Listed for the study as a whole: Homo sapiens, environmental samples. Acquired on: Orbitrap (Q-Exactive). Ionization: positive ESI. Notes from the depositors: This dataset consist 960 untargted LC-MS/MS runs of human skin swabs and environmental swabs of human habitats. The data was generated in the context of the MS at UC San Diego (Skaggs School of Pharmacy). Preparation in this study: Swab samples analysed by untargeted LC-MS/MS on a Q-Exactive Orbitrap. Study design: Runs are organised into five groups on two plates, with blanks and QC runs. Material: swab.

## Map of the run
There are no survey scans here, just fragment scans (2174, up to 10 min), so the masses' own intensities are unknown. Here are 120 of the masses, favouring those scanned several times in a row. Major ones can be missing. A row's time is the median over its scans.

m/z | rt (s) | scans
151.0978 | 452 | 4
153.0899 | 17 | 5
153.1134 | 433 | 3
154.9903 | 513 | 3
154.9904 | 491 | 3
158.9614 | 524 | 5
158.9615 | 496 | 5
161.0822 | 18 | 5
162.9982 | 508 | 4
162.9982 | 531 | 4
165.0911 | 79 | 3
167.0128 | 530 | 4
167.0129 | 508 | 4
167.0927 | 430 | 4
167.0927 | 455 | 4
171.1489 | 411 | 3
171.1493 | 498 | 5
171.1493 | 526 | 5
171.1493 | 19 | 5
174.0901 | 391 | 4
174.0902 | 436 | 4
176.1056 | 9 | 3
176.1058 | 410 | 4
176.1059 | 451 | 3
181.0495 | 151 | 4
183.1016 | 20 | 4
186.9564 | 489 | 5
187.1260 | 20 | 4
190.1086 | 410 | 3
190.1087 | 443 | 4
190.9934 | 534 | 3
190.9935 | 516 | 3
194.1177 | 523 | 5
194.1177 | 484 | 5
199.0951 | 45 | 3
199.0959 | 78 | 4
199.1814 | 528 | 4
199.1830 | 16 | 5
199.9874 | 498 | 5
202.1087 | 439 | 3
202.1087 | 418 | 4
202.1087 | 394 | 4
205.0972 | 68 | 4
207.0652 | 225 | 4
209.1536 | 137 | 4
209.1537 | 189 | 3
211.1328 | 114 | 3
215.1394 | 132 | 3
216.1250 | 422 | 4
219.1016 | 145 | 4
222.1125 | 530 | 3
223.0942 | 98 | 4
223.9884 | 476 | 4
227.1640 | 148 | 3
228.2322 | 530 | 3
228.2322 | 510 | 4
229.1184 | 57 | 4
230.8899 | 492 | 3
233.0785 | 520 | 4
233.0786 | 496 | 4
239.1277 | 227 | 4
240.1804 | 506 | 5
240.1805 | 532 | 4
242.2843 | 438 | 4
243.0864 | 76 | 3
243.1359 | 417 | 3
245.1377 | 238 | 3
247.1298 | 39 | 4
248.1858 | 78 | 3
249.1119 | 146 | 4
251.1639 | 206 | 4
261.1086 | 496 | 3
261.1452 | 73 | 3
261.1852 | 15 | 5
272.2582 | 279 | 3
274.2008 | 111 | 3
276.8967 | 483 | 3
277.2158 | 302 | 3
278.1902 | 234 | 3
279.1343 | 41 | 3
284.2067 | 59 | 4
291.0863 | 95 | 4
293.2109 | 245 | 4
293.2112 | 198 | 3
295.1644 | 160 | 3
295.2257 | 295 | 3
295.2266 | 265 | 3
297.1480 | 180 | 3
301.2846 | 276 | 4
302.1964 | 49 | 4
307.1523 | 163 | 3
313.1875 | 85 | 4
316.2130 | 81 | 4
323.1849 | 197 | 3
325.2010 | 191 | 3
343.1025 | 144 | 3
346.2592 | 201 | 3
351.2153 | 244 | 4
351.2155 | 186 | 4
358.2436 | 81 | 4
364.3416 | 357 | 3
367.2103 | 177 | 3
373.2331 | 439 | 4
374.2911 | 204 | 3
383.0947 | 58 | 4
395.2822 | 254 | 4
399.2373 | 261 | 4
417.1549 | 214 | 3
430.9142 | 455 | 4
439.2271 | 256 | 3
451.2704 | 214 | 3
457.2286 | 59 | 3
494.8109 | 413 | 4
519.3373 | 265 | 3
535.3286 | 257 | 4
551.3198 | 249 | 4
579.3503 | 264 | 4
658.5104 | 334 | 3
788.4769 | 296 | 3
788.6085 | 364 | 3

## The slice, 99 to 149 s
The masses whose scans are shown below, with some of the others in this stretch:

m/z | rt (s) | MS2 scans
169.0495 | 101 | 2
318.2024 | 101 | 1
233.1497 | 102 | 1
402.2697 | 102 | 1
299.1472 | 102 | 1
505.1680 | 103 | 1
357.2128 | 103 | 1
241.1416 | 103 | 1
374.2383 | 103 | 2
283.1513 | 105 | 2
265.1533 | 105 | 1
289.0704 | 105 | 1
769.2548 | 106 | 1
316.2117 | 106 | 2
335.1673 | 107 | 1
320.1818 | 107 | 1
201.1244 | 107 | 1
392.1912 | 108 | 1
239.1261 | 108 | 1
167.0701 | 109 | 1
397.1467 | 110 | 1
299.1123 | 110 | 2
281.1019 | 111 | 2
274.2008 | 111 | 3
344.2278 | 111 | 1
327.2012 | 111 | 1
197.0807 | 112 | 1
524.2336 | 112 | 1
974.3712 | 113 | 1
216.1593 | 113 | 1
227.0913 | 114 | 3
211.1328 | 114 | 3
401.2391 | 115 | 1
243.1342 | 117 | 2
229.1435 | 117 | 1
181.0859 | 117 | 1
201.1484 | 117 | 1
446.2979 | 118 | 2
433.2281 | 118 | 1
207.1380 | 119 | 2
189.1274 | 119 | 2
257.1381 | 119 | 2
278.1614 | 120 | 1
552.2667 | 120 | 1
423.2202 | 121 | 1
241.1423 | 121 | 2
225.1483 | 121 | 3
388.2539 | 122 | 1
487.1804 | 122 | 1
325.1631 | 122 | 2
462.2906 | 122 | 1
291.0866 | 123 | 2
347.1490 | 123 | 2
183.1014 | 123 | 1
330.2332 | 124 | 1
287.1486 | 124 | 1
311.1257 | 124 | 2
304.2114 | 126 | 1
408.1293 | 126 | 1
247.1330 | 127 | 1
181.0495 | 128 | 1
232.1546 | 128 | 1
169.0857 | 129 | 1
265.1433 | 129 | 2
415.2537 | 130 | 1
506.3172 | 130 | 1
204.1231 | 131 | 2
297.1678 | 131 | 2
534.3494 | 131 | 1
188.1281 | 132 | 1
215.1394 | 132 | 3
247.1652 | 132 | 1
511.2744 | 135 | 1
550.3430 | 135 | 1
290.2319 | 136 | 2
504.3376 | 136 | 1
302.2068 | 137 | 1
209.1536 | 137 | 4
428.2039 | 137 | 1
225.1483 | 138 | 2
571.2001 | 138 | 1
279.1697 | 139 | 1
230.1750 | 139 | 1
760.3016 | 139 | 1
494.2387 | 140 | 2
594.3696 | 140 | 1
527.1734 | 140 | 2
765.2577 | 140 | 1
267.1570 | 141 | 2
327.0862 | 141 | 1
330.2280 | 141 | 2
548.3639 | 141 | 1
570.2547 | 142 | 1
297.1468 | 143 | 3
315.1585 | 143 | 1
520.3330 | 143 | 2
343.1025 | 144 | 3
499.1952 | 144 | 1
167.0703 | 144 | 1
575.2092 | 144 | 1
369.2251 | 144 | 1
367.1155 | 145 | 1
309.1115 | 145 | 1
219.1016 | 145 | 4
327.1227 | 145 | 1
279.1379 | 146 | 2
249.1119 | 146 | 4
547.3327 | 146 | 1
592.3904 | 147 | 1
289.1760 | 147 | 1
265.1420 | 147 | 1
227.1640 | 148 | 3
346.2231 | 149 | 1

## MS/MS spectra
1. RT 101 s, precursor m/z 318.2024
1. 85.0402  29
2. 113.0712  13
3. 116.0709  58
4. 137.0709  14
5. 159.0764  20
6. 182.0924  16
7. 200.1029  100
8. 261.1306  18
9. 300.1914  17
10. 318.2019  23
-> Ion formula probably C14H28N3O5+.
Peak formulas, by exact mass: 85.0402 C3H5N2O+; 113.0712 C5H9N2O+; 116.0709 C5H10NO2+; 137.0709 C7H9N2O+; 159.0764 C6H11N2O3+; 200.1029 C8H14N3O3+; 300.1914 C14H26N3O4+ loss of H2O; 318.2019 C14H28N3O5+ (precursor)

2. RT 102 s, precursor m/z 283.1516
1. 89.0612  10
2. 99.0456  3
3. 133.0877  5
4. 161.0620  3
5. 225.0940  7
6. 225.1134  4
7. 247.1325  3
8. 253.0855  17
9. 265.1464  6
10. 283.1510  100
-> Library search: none. No confident formula.

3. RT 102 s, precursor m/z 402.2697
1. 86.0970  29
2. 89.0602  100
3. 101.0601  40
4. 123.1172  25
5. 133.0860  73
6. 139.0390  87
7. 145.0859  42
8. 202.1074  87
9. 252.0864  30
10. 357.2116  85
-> Ion formula probably C17H40NO9+.
Peak formulas, by exact mass: 89.0602 C4H9O2+; 101.0601 C5H9O2+; 123.1172 C9H15+; 133.0860 C6H13O3+; 139.0390 C7H7O3+; 145.0859 C7H13O3+; 202.1074 C9H16NO4+; 357.2116 C15H33O9+ loss of C2H7N

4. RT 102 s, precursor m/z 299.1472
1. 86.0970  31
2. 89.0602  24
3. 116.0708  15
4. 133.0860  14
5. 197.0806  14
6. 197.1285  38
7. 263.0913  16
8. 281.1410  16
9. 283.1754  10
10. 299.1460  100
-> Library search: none. No confident formula. By mass alone: 133.0860 C6H13O3+, 116.0708 C5H10NO2+, 89.0602 C4H9O2+, 86.0970 C5H12N+.

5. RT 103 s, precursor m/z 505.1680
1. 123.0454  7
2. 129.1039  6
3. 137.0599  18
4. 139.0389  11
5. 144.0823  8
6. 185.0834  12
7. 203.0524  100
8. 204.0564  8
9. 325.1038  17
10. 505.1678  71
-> [M+Na]+ of C23H30O11; a weak lead is Hovetrichoside A, COc1cc(C(CO)C(OC2OC(CO)C(O)C(O)C2O)c2ccc(O)c(OC)c2)ccc1O or something close to it. Likely class: Stilbenes.
Peak formulas, by exact mass: 137.0599 C8H9O2+; 139.0389 C7H7O3+; 203.0524 C6H12NaO6+; 325.1038 C17H18NaO5+; 505.1678 C23H30NaO11+ (precursor)

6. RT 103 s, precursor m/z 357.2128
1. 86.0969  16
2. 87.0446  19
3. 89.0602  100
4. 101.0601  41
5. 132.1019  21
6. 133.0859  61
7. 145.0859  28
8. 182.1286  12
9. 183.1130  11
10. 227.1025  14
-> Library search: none. Tentative formulas, best first: C16H29N4O5+ 0.52. The first would be C16H28N4O5 as [M+H]+. If C16H29N4O5+: fragments: 227.1025 C10H15N2O4+, 183.1130 C9H15N2O2+, 182.1286 C9H16N3O+, 145.0859 C7H13O3+, 133.0859 C6H13O3+, 132.1019 C6H14NO2+, 101.0601 C5H9O2+, 89.0602 C4H9O2+, 87.0446 C4H7O2+, 86.0969 C5H12N+.

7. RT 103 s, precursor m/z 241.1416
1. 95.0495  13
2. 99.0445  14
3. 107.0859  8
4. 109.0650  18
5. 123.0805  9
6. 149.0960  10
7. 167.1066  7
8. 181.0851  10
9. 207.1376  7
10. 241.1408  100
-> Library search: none. No confident formula. By mass alone: 149.0960 C10H13O+.

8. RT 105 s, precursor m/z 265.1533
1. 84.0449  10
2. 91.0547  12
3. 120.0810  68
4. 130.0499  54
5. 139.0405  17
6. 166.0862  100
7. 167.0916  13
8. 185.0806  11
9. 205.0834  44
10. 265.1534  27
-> Ion formula probably C14H21N2O3+. A better scan would help confirm this.
Peak formulas, by exact mass: 84.0449 C4H6NO+; 91.0547 C7H7+; 120.0810 C8H10N+; 130.0499 C5H8NO3+; 166.0862 C9H12NO2+ loss of C5H9NO; 265.1534 C14H21N2O3+ (precursor)

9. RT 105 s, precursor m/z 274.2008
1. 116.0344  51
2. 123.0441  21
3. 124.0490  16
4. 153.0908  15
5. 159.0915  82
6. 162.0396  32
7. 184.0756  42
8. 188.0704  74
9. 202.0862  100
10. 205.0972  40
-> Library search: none. No confident formula. By mass alone: 159.0915 C10H11N2+, 116.0344 C4H6NO3+.

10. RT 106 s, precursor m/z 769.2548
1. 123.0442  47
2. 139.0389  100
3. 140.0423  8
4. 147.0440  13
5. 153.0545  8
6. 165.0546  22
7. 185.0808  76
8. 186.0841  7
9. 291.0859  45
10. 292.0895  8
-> Ion formula probably C35H45O19+.
Peak formulas, by exact mass: 123.0442 C7H7O2+; 139.0389 C7H7O3+; 147.0440 C9H7O2+; 153.0545 C8H9O3+; 165.0546 C9H9O3+; 185.0808 C9H13O4+; 291.0859 C15H15O6+

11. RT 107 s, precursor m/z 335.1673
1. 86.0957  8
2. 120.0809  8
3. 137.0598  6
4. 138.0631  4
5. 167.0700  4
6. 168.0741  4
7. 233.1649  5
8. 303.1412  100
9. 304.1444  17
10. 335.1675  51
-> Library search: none. No confident formula. Mass differences fit CH4O to 303.1412. By mass alone: 120.0809 C8H10N+, 86.0957 C5H12N+.

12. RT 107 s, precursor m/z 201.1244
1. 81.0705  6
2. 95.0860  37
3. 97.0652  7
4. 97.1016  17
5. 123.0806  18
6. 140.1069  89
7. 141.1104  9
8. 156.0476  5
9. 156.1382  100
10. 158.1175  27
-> Ion formula probably C9H17N2O3+. A better scan would help confirm this.
Peak formulas, by exact mass: 81.0705 C6H9+; 95.0860 C7H11+; 97.0652 C6H9O+; 97.1016 C7H13+; 140.1069 C8H14NO+ loss of CH3NO2; 158.1175 C8H16NO2+ loss of HNCO

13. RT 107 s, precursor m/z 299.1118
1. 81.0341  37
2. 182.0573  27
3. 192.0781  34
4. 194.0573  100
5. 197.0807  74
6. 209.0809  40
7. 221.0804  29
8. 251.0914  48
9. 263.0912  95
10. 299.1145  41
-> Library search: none. No confident formula. Mass differences fit 2 H2O to 263.0912. By mass alone: 81.0341 C5H5O+.

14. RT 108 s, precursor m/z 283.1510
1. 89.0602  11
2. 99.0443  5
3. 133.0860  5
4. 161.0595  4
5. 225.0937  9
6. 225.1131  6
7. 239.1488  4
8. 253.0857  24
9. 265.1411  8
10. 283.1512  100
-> Ion formula probably C13H24NaO5+.

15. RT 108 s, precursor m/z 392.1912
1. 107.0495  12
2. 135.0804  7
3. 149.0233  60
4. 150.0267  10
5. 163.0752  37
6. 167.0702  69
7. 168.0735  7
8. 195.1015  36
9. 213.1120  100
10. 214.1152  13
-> [M+NH4]+ of C17H26O9; a weak lead is Dihydrosyringin, COc1cc(CCCO)cc(OC)c1OC1OC(CO)C(O)C(O)C1O or something close to it. Likely class: Organooxygen compounds.
Peak formulas, by exact mass: 107.0495 C7H7O+; 135.0804 C9H11O+; 149.0233 C8H5O3+; 163.0752 C10H11O2+; 167.0702 C9H11O3+; 195.1015 C11H15O3+; 213.1120 C11H17O4+

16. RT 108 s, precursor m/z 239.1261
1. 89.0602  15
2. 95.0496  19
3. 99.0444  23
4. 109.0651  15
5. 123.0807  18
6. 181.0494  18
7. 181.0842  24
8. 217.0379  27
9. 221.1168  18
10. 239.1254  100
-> Ion formula probably C11H20NaO4+. A better scan would help confirm this.
Peak formulas, by exact mass: 89.0602 C4H9O2+; 95.0496 C6H7O+; 99.0444 C5H7O2+; 109.0651 C7H9O+; 181.0842 C8H14NaO3+ loss of C3H6O; 239.1254 C11H20NaO4+ (precursor)

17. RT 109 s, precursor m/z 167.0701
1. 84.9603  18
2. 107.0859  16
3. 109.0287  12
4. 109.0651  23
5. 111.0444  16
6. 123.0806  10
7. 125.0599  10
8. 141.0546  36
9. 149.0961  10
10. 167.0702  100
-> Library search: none. No confident formula. Mass differences fit C2H2O to 125.0599. By mass alone: 141.0546 C7H9O3+, 125.0599 C7H9O2+, 111.0444 C6H7O2+, 109.0651 C7H9O+, 109.0287 C6H5O2+, 107.0859 C8H11+.

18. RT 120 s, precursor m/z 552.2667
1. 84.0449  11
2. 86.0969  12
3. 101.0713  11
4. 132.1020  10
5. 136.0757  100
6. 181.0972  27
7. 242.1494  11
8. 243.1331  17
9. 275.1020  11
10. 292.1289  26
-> Ion C25H38N5O9+, likely [M+H]+ of C25H37N5O9; structure open. Likely class: Polypeptides.
Peak formulas, by exact mass: 84.0449 C4H6NO+; 86.0969 C5H12N+; 101.0713 C4H9N2O+; 132.1020 C6H14NO2+; 136.0757 C8H10NO+; 181.0972 C9H13N2O2+; 242.1494 C11H20N3O3+; 243.1331 C11H19N2O4+; 275.1020 C14H15N2O4+; 292.1289 C14H18N3O4+

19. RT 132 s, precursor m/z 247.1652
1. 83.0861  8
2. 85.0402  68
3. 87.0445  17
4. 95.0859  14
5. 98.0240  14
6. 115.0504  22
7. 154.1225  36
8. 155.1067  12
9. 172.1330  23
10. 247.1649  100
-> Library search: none. Tentative formulas, best first: C11H23N2O4+ 0.54. If C11H23N2O4+: assigned product ions: 172.1330 C9H18NO2+, 155.1067 C9H15O2+, 154.1225 C9H16NO+, 115.0504 C4H7N2O2+, 98.0240 C4H4NO2+, 95.0859 C7H11+, 85.0402 C3H5N2O+, 83.0861 C6H11+. Mass differences fit C2H5NO2 to 172.1330.

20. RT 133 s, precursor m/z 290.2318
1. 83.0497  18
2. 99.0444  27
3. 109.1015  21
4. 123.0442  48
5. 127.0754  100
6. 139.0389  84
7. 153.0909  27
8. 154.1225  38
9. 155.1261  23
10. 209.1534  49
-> Ion C15H32NO4+, likely [M+H]+ of C15H31NO4; structure open. A better scan would help confirm this.
Peak formulas, by exact mass: 83.0497 C5H7O+; 99.0444 C5H7O2+; 109.1015 C8H13+; 123.0442 C7H7O2+; 127.0754 C7H11O2+; 153.0909 C9H13O2+; 154.1225 C9H16NO+; 209.1534 C13H21O2+

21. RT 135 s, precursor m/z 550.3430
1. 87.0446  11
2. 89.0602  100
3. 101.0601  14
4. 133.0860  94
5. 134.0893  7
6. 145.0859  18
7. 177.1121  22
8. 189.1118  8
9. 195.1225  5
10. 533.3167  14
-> [M+NH4]+ of C23H48O13; a weak lead is OCCOCCOCCOCC(COCCOCCO)(COCCOCCO)COCCOCCO or something close to it.
Peak formulas, by exact mass: 87.0446 C4H7O2+; 89.0602 C4H9O2+; 101.0601 C5H9O2+; 133.0860 C6H13O3+; 145.0859 C7H13O3+; 177.1121 C8H17O4+; 189.1118 C9H17O4+; 195.1225 C8H19O5+; 533.3167 C23H49O13+ loss of NH3

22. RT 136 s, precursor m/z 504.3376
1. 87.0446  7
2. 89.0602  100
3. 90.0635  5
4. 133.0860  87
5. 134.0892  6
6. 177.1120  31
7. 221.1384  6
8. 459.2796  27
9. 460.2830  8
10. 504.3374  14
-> Tentatively CCOCCOCCOCCOCCOCCOCCOCCOCCOCCOCCO (C22H46O11, [M+NH4]+). Likely class: Organooxygen compounds.
Peak formulas, by exact mass: 87.0446 C4H7O2+; 89.0602 C4H9O2+; 133.0860 C6H13O3+; 177.1120 C8H17O4+; 221.1384 C10H21O5+; 459.2796 C20H43O11+ loss of C2H7N; 504.3374 C22H50NO11+ (precursor)
Ranked candidates for C22H46O11 [M+NH4]+: 0.64 CCOCCOCCOCCOCCOCCOCCOCCOCCOCCOCCO; 0.03 OCCOCCOCCOCCOCCCCOCCOCCOCCOCCOCCO; 0.33 something else

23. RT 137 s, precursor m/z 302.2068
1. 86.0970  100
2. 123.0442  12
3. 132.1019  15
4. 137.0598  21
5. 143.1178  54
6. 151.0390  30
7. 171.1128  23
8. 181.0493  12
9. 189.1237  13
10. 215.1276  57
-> Ion C14H28N3O4+, likely [M+H]+ of C14H27N3O4; structure open. A better scan would help confirm this.
Peak formulas, by exact mass: 86.0970 C5H12N+; 123.0442 C7H7O2+; 132.1019 C6H14NO2+; 137.0598 C8H9O2+; 143.1178 C7H15N2O+; 151.0390 C8H7O3+; 171.1128 C8H15N2O2+; 189.1237 C8H17N2O3+; 215.1276 C11H19O4+ loss of C3H9N3
Ranked candidates for C14H27N3O4 [M+H]+: 0.12 Gly-Ile-Ile, CCC(C)C(NC(=O)C(NC(=O)CN)C(C)CC)C(=O)O; 0.03 Gly-Leu-Ile, CCC(C)C(NC(=O)C(CC(C)C)NC(=O)CN)C(=O)O; 0.03 Gly-Ile-Leu, CCC(C)C(NC(=O)CN)C(=O)NC(CC(C)C)C(=O)O; 0.82 something else

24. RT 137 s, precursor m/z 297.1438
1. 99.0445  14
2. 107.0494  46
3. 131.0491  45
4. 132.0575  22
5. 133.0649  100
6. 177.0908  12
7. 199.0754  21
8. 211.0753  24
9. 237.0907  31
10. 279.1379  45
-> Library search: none. Tentative formulas, best first: C14H21N2O5+ 0.15. By mass alone: 107.0494 C7H7O+, 99.0445 C5H7O2+.

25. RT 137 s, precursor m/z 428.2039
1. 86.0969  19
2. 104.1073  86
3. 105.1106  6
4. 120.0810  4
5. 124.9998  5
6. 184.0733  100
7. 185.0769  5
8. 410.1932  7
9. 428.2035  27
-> Probably LPC 9:1;O2, C17H34NO9P, as [M+H]+.
Peak formulas, by exact mass: 86.0969 C5H12N+; 104.1073 C5H14NO+; 120.0810 C8H10N+; 124.9998 C2H6O4P+; 184.0733 C5H15NO4P+; 410.1932 C17H33NO8P+ loss of H2O; 428.2035 C17H35NO9P+ (precursor)

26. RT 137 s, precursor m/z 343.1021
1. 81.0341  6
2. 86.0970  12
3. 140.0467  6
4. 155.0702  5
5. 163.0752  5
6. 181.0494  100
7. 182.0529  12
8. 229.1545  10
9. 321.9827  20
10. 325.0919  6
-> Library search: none. No confident formula. Mass differences fit C6H10O5 to 181.0494. By mass alone: 155.0702 C8H11O3+, 86.0970 C5H12N+, 81.0341 C5H5O+.

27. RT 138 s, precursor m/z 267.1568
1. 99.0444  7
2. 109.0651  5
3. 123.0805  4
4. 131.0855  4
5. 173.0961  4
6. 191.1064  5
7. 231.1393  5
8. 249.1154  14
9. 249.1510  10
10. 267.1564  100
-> Ion formula probably C13H24NaO4+. The call may need more than this one scan.
Peak formulas, by exact mass: 99.0444 C5H7O2+; 109.0651 C7H9O+; 131.0855 C10H11+; 267.1564 C13H24NaO4+ (precursor)
Ranked candidates for C13H24O4 [M+Na]+: 0.26 Brassylic acid, O=C(O)CCCCCCCCCCCC(=O)O; 0.04 CC(C)C(O)C1(C)CCC(C(=O)O)C(C)(C)O1; 0.70 something else

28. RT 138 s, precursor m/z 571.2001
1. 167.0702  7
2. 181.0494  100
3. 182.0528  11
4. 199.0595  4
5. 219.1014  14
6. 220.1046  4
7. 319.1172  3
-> Ion C26H35O14+, likely [M+H]+ of C26H34O14; structure open.
Peak formulas, by exact mass: 167.0702 C9H11O3+; 181.0494 C9H9O4+; 199.0595 C9H11O5+; 219.1014 C13H15O3+

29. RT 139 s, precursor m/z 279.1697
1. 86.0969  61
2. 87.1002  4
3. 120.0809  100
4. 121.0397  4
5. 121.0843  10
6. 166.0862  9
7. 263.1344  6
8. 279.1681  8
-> [M+H]+ of C15H22N2O3; a weak lead is H-Phe-Leu-OH, CC(C)CC(NC(=O)C(N)Cc1ccccc1)C(=O)O or something close to it. Likely class: Carboxylic acids and derivatives.
Peak formulas, by exact mass: 86.0969 C5H12N+; 120.0809 C8H10N+; 166.0862 C9H12NO2+; 279.1681 C15H23N2O3+ (precursor)

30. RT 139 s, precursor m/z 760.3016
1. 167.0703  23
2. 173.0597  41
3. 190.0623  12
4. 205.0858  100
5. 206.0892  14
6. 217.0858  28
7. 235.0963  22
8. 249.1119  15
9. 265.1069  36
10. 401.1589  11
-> C34H46O18, seen as [M+NH4]+. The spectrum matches Eleutheroside E, COc1cc(C2OCC3C(c4cc(OC)c(OC5OC(CO)C(O)C(O)C5O)c(OC)c4)OCC23)cc(OC)c1OC1OC(CO)C(O)C(O)C1O (MSI level 2). A positional isomer or stereoisomer could give the same spectrum. Class: Lignans, neolignans and related compounds > Lignan glycosides.
Peak formulas, by exact mass: 167.0703 C9H11O3+; 173.0597 C11H9O2+; 190.0623 C11H10O3+•; 205.0858 C12H13O3+; 217.0858 C13H13O3+; 235.0963 C13H15O4+; 265.1069 C14H17O5+; 401.1589 C22H25O7+

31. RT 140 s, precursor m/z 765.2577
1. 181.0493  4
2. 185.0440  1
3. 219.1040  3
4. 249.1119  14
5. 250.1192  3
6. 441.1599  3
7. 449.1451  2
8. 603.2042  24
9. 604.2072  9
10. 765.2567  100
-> Comes out with scan 30, and together they fit one molecule, C34H46O18, as [M+NH4]+ there and [M+Na]+ here. [M+Na]+ of C34H46O18; probably Eleutheroside E, COc1cc(C2OCC3C(c4cc(OC)c(OC5OC(CO)C(O)C(O)C5O)c(OC)c4)OCC23)cc(OC)c1OC1OC(CO)C(O)C(O)C1O or a near isomer. Likely class: Lignan glycosides.
Peak formulas, by exact mass: 181.0493 C9H9O4+; 185.0440 C8H9O5+; 249.1119 C14H17O4+; 250.1192 C14H18O4+•; 449.1451 C22H25O10+; 603.2042 C28H36NaO13+; 765.2567 C34H46NaO18+ (precursor)

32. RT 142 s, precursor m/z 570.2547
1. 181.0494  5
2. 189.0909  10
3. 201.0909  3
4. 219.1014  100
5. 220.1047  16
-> [M+NH4]+ of C27H36O12; a weak lead is 5'-Methoxyisolariciresinol 3alpha-O-beta-glucopyranoside, COc1cc2c(cc1O)C(c1cc(OC)c(O)c(OC)c1)C(COC1OC(CO)C(O)C(O)C1O)C(CO)C2 or something close to it. Likely class: Lignan glycosides.
Peak formulas, by exact mass: 181.0494 C9H9O4+; 189.0909 C12H13O2+; 219.1014 C13H15O3+
Ranked candidates for C27H36O12 [M+NH4]+: 0.18 5'-Methoxyisolariciresinol 3alpha-O-beta-glucopyranoside, COc1cc2c(cc1O)C(c1cc(OC)c(O)c(OC)c1)C(COC1OC(CO)C(O)C(O)C1O)C(CO)C2; 0.13 Lyoniside, COc1cc(C2c3c(cc(OC)c(O)c3OC)CC(CO)C2COC2OCC(O)C(O)C2O)cc(OC)c1O; 0.69 something else

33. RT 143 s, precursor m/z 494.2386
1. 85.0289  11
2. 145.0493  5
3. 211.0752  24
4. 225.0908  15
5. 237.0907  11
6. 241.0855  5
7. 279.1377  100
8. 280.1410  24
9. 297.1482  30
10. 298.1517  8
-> Ion C25H36NO9+, likely [M+NH4]+ of C25H32O9; structure open.

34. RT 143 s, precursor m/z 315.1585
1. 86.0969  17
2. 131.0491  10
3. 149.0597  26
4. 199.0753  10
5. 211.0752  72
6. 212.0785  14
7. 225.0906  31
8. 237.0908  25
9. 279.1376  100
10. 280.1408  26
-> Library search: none. No confident formula. Mass differences fit 2 H2O to 279.1376. By mass alone: 86.0969 C5H12N+.

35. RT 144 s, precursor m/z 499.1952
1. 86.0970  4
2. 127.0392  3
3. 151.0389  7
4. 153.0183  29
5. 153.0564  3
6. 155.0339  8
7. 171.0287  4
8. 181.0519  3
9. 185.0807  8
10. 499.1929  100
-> Appears at about the same time as scan 33, and the two masses fit one molecule, C25H32O9, as [M+NH4]+ there and [M+Na]+ here. Going by this scan only: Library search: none. No confident formula. By mass alone: 127.0392 C6H7O3+, 86.0970 C5H12N+.

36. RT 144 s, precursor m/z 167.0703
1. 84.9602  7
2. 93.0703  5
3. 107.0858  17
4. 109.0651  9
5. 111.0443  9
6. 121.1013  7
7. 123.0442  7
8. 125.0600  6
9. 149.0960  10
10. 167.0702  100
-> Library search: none. No confident formula. Mass differences fit C2H2O to 125.0600, C2H2O3 to 93.0703. By mass alone: 125.0600 C7H9O2+, 123.0442 C7H7O2+, 111.0443 C6H7O2+, 109.0651 C7H9O+, 107.0858 C8H11+, 93.0703 C7H9+.

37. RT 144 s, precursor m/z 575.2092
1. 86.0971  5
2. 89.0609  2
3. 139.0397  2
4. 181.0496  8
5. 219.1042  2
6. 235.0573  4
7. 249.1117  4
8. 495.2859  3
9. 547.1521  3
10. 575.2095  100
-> Appears at about the same time as scan 32, and the two masses fit one molecule, C27H36O12, as [M+NH4]+ there and [M+Na]+ here. Going by this scan only: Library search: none. No confident formula. By mass alone: 139.0397 C7H7O3+, 86.0971 C5H12N+.

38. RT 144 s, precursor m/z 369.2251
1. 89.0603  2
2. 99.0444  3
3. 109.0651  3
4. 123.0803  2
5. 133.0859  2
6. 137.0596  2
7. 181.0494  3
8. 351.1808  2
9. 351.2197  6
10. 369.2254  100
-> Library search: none. No confident formula. By mass alone: 133.0859 C6H13O3+, 109.0651 C7H9O+, 99.0444 C5H7O2+, 89.0603 C4H9O2+.

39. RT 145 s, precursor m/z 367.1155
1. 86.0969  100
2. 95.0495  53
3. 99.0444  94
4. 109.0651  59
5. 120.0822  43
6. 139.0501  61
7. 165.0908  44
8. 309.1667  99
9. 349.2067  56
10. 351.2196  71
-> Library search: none. No confident formula. By mass alone: 139.0501 C6H7N2O2+, 109.0651 C7H9O+, 99.0444 C5H7O2+, 95.0495 C6H7O+, 86.0969 C5H12N+.

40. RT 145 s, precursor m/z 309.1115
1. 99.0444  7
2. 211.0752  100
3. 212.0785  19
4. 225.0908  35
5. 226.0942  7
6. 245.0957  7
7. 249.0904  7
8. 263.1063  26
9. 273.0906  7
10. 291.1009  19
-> Ion formula probably C19H17O4+.
Peak formulas, by exact mass: 99.0444 C5H7O2+; 211.0752 C14H11O2+ loss of C5H6O2; 225.0908 C15H13O2+ loss of C4H4O2; 245.0957 C18H13O+ loss of CH2O2 + H2O; 249.0904 C17H13O2+ loss of C2H4O2; 263.1063 C18H15O2+ loss of CH2O2; 273.0906 C19H13O2+ loss of 2 H2O; 291.1009 C19H15O3+ loss of H2O
Ranked candidates for C19H16O4 [M+H]+: 0.07 O=C1C=Cc2ccc(O)c(c2)-c2cc(ccc2O)CCC(=O)C1 (in silico); 0.04 O=C1C=CC(=O)Cc2ccc(O)c(c2)-c2cc(ccc2O)CC1 (in silico); 0.89 something else

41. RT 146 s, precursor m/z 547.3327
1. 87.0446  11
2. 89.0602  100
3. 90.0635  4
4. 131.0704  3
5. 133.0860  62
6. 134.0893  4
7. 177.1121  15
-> Likely dodecaethylene glycol, OCCOCCOCCOCCOCCOCCOCCOCCOCCOCCOCCOCCO (C24H50O13, [M+H]+). Likely class: Organooxygen compounds.
Peak formulas, by exact mass: 87.0446 C4H7O2+; 89.0602 C4H9O2+; 133.0860 C6H13O3+; 177.1121 C8H17O4+
Ranked candidates for C24H50O13 [M+H]+: 0.84 dodecaethylene glycol, OCCOCCOCCOCCOCCOCCOCCOCCOCCOCCOCCOCCO; 0.16 something else

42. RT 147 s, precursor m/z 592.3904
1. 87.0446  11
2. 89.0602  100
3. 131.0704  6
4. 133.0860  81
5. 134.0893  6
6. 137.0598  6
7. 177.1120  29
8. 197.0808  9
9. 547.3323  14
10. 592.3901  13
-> Ion C26H58NO13+, likely [M+NH4]+ of C26H54O13; structure open. Likely class: Organooxygen compounds.
Peak formulas, by exact mass: 87.0446 C4H7O2+; 89.0602 C4H9O2+; 131.0704 C6H11O3+; 133.0860 C6H13O3+; 137.0598 C8H9O2+; 177.1120 C8H17O4+; 197.0808 C10H13O4+; 547.3323 C24H51O13+ loss of C2H7N; 592.3901 C26H58NO13+ (precursor)
Ranked candidates for C26H54O13 [M+NH4]+: 0.43 CCOCCOCCOCCOCCOCCOCCOCCOCCOCCOCCOCCOCCO; 0.05 OCCOCCOCCOCCOCCOCCCCOCCOCCOCCOCCOCCOCCO; 0.52 something else

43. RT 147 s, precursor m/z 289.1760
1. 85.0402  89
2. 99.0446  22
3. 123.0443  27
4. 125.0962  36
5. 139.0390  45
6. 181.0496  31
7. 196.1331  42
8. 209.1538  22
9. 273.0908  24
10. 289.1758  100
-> Ion C13H25N2O5+, likely [M+H]+ of C13H24N2O5; structure open. Likely class: Carboxylic acids and derivatives. A better scan would help confirm this.
Peak formulas, by exact mass: 85.0402 C3H5N2O+; 99.0446 C5H7O2+; 123.0443 C7H7O2+; 125.0962 C8H13O+; 139.0390 C7H7O3+; 196.1331 C11H18NO2+ loss of C2H7NO3; 289.1758 C13H25N2O5+ (precursor)
Ranked candidates for C13H24N2O5 [M+H]+: 0.11 5-amino-2-(3-hydroxyoctanoylamino)-5-oxopentanoic acid, CCCCCC(O)CC(=O)NC(CCC(N)=O)C(=O)O (in silico); 0.89 something else

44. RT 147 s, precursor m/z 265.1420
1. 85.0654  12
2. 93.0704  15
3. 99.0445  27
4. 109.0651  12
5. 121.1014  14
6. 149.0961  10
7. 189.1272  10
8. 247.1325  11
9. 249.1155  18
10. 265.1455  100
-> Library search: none. No confident formula. Mass differences fit H2O to 247.1325. By mass alone: 149.0961 C10H13O+, 121.1014 C9H13+, 109.0651 C7H9O+, 99.0445 C5H7O2+, 93.0704 C7H9+, 85.0654 C5H9O+.

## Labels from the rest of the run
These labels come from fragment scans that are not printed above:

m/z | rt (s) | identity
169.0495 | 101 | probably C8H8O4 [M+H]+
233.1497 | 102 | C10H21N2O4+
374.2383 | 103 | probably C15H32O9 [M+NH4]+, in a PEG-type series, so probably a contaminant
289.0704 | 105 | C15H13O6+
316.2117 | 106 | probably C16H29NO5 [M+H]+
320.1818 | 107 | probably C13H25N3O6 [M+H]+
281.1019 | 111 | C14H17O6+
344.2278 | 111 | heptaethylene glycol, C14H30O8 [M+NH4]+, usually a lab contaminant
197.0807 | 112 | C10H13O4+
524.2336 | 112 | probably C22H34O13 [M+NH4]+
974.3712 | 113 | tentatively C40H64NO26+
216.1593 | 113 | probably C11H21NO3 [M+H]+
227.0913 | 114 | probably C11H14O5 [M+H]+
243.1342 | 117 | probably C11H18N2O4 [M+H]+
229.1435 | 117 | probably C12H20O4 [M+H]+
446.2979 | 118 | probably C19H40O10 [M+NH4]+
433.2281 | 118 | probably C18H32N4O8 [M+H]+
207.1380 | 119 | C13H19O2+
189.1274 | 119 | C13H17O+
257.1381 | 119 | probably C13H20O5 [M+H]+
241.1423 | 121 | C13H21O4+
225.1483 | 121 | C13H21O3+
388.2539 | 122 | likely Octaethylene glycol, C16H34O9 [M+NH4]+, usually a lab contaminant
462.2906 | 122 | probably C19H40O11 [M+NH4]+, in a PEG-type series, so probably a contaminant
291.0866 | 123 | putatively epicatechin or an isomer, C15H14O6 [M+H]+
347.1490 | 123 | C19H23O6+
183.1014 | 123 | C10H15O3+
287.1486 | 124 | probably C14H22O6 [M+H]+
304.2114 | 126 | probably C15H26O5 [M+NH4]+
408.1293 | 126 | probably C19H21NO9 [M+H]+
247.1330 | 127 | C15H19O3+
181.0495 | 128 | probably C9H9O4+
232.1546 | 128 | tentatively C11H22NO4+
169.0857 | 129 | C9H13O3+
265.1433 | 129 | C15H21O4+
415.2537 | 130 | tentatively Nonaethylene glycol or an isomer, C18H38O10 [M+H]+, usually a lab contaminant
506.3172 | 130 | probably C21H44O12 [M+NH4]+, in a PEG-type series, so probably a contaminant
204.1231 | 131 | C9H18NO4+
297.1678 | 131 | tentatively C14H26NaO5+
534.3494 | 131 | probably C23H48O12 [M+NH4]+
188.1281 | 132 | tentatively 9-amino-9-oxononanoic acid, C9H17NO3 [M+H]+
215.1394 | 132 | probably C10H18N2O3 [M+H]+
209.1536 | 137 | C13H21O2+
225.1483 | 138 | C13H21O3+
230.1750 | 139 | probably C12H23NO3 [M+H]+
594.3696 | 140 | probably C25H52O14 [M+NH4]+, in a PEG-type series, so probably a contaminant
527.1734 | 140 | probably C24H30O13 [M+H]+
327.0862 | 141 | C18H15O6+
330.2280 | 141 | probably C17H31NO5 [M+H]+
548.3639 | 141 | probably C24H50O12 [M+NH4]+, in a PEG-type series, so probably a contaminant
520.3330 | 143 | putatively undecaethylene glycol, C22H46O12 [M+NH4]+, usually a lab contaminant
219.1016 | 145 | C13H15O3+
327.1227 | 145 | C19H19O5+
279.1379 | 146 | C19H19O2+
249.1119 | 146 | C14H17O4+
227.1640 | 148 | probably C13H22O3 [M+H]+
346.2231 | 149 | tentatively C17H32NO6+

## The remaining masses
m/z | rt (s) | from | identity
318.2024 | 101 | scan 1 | tentatively C14H28N3O5+
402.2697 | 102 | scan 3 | tentatively C17H40NO9+
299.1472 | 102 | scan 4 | unknown
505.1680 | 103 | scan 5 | tentatively Hovetrichoside A or an isomer, C23H30O11 [M+Na]+
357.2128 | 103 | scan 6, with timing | probably [M+H]+ of the molecule that gives 374.2383 (C15H32O9), in a PEG-type series, so probably a contaminant
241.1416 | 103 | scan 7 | unknown
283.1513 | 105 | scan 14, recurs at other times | tentatively C13H24NaO5+ (perhaps background, or a peak's tail)
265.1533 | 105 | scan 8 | tentatively C14H21N2O3+
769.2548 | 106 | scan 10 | tentatively C35H45O19+
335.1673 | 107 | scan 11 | unknown
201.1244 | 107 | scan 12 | tentatively C9H17N2O3+
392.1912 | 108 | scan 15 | tentatively Dihydrosyringin or an isomer, C17H26O9 [M+NH4]+
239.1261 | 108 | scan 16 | tentatively C11H20NaO4+
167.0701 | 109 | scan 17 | unknown
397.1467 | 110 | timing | probably [M+Na]+ of the molecule that gives 392.1912 (tentatively Dihydrosyringin or an isomer)
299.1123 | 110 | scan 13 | unknown
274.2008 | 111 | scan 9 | unknown
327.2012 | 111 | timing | probably [M+H]+ of the molecule that gives 344.2278 (heptaethylene glycol), usually a lab contaminant
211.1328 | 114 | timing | probably [M+H-H2O]+ of the molecule that gives 229.1435 (C12H20O4)
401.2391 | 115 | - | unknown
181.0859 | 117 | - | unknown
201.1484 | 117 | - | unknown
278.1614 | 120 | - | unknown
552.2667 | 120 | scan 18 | probably C25H37N5O9 [M+H]+
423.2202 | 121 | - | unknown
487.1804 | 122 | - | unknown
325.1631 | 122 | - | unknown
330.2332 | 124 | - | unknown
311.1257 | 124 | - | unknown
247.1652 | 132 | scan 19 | unknown
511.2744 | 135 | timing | probably [M+Na]+ of the molecule that gives 506.3172 (C21H44O12), in a PEG-type series, so probably a contaminant
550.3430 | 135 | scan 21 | tentatively OCCOCCOCCOCC(COCCOCCO)(COCCOCCO)COCCOCCO or an isomer, C23H48O13 [M+NH4]+, usually a lab contaminant
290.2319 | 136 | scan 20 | probably C15H31NO4 [M+H]+
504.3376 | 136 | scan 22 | tentatively CCOCCOCCOCCOCCOCCOCCOCCOCCOCCOCCO, C22H46O11 [M+NH4]+, usually a lab contaminant
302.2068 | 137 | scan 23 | probably C14H27N3O4 [M+H]+
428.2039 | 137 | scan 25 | likely LPC 9:1;O2, C17H34NO9P [M+H]+
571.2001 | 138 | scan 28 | probably C26H34O14 [M+H]+
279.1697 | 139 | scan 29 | tentatively H-Phe-Leu-OH or an isomer, C15H22N2O3 [M+H]+
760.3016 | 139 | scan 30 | putatively Eleutheroside E or an isomer, C34H46O18 [M+NH4]+
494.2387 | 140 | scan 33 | probably C25H32O9 [M+NH4]+
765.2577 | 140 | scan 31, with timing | probably [M+Na]+ of the molecule that gives 760.3016 (putatively Eleutheroside E or an isomer)
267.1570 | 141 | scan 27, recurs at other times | tentatively C13H24NaO4+ (perhaps background, or a peak's tail)
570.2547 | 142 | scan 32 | tentatively 5'-Methoxyisolariciresinol 3alpha-O-beta-glucopyranoside or an isomer, C27H36O12 [M+NH4]+
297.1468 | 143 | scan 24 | unknown
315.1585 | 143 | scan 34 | unknown
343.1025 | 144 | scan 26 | unknown
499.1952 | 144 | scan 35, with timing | probably [M+Na]+ of the molecule that gives 494.2387 (C25H32O9)
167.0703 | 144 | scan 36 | unknown
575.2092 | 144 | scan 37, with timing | probably [M+Na]+ of the molecule that gives 570.2547 (C27H36O12)
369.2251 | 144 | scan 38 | unknown
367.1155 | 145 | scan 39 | unknown
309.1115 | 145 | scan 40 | tentatively C19H17O4+
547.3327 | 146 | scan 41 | likely dodecaethylene glycol, C24H50O13 [M+H]+, usually a lab contaminant
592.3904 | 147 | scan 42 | probably C26H54O13 [M+NH4]+, in a PEG-type series, so probably a contaminant
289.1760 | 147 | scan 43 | probably C13H24N2O5 [M+H]+
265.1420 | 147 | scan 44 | unknown

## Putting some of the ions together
- At 103 s, 2 masses probably come from one molecule, C15H32O9, in a PEG-type series, so probably a contaminant: 374.2383 [M+NH4]+ and 357.2128 [M+H]+.
- At 108 s, 2 masses probably come from one molecule, tentatively Dihydrosyringin or an isomer (C17H26O9): 392.1912 [M+NH4]+ and 397.1467 [M+Na]+.
- At 111 s, 2 masses probably come from one molecule, heptaethylene glycol (C14H30O8), usually a lab contaminant: 344.2278 [M+NH4]+ and 327.2012 [M+H]+.
- At 117 s, 2 masses probably come from one molecule, C12H20O4: 229.1435 [M+H]+ and 211.1328 [M+H-H2O]+.
- At 130 s, 2 masses probably come from one molecule, C21H44O12, in a PEG-type series, so probably a contaminant: 506.3172 [M+NH4]+ and 511.2744 [M+Na]+.
- At 139 s, 2 masses probably come from one molecule, putatively Eleutheroside E or an isomer (C34H46O18): 760.3016 [M+NH4]+ and 765.2577 [M+Na]+.
- At 140 s, 2 masses probably come from one molecule, C25H32O9: 494.2387 [M+NH4]+ and 499.1952 [M+Na]+.
- At 142 s, 2 masses probably come from one molecule, tentatively 5'-Methoxyisolariciresinol 3alpha-O-beta-glucopyranoside or an isomer (C27H36O12): 570.2547 [M+NH4]+ and 575.2092 [M+Na]+.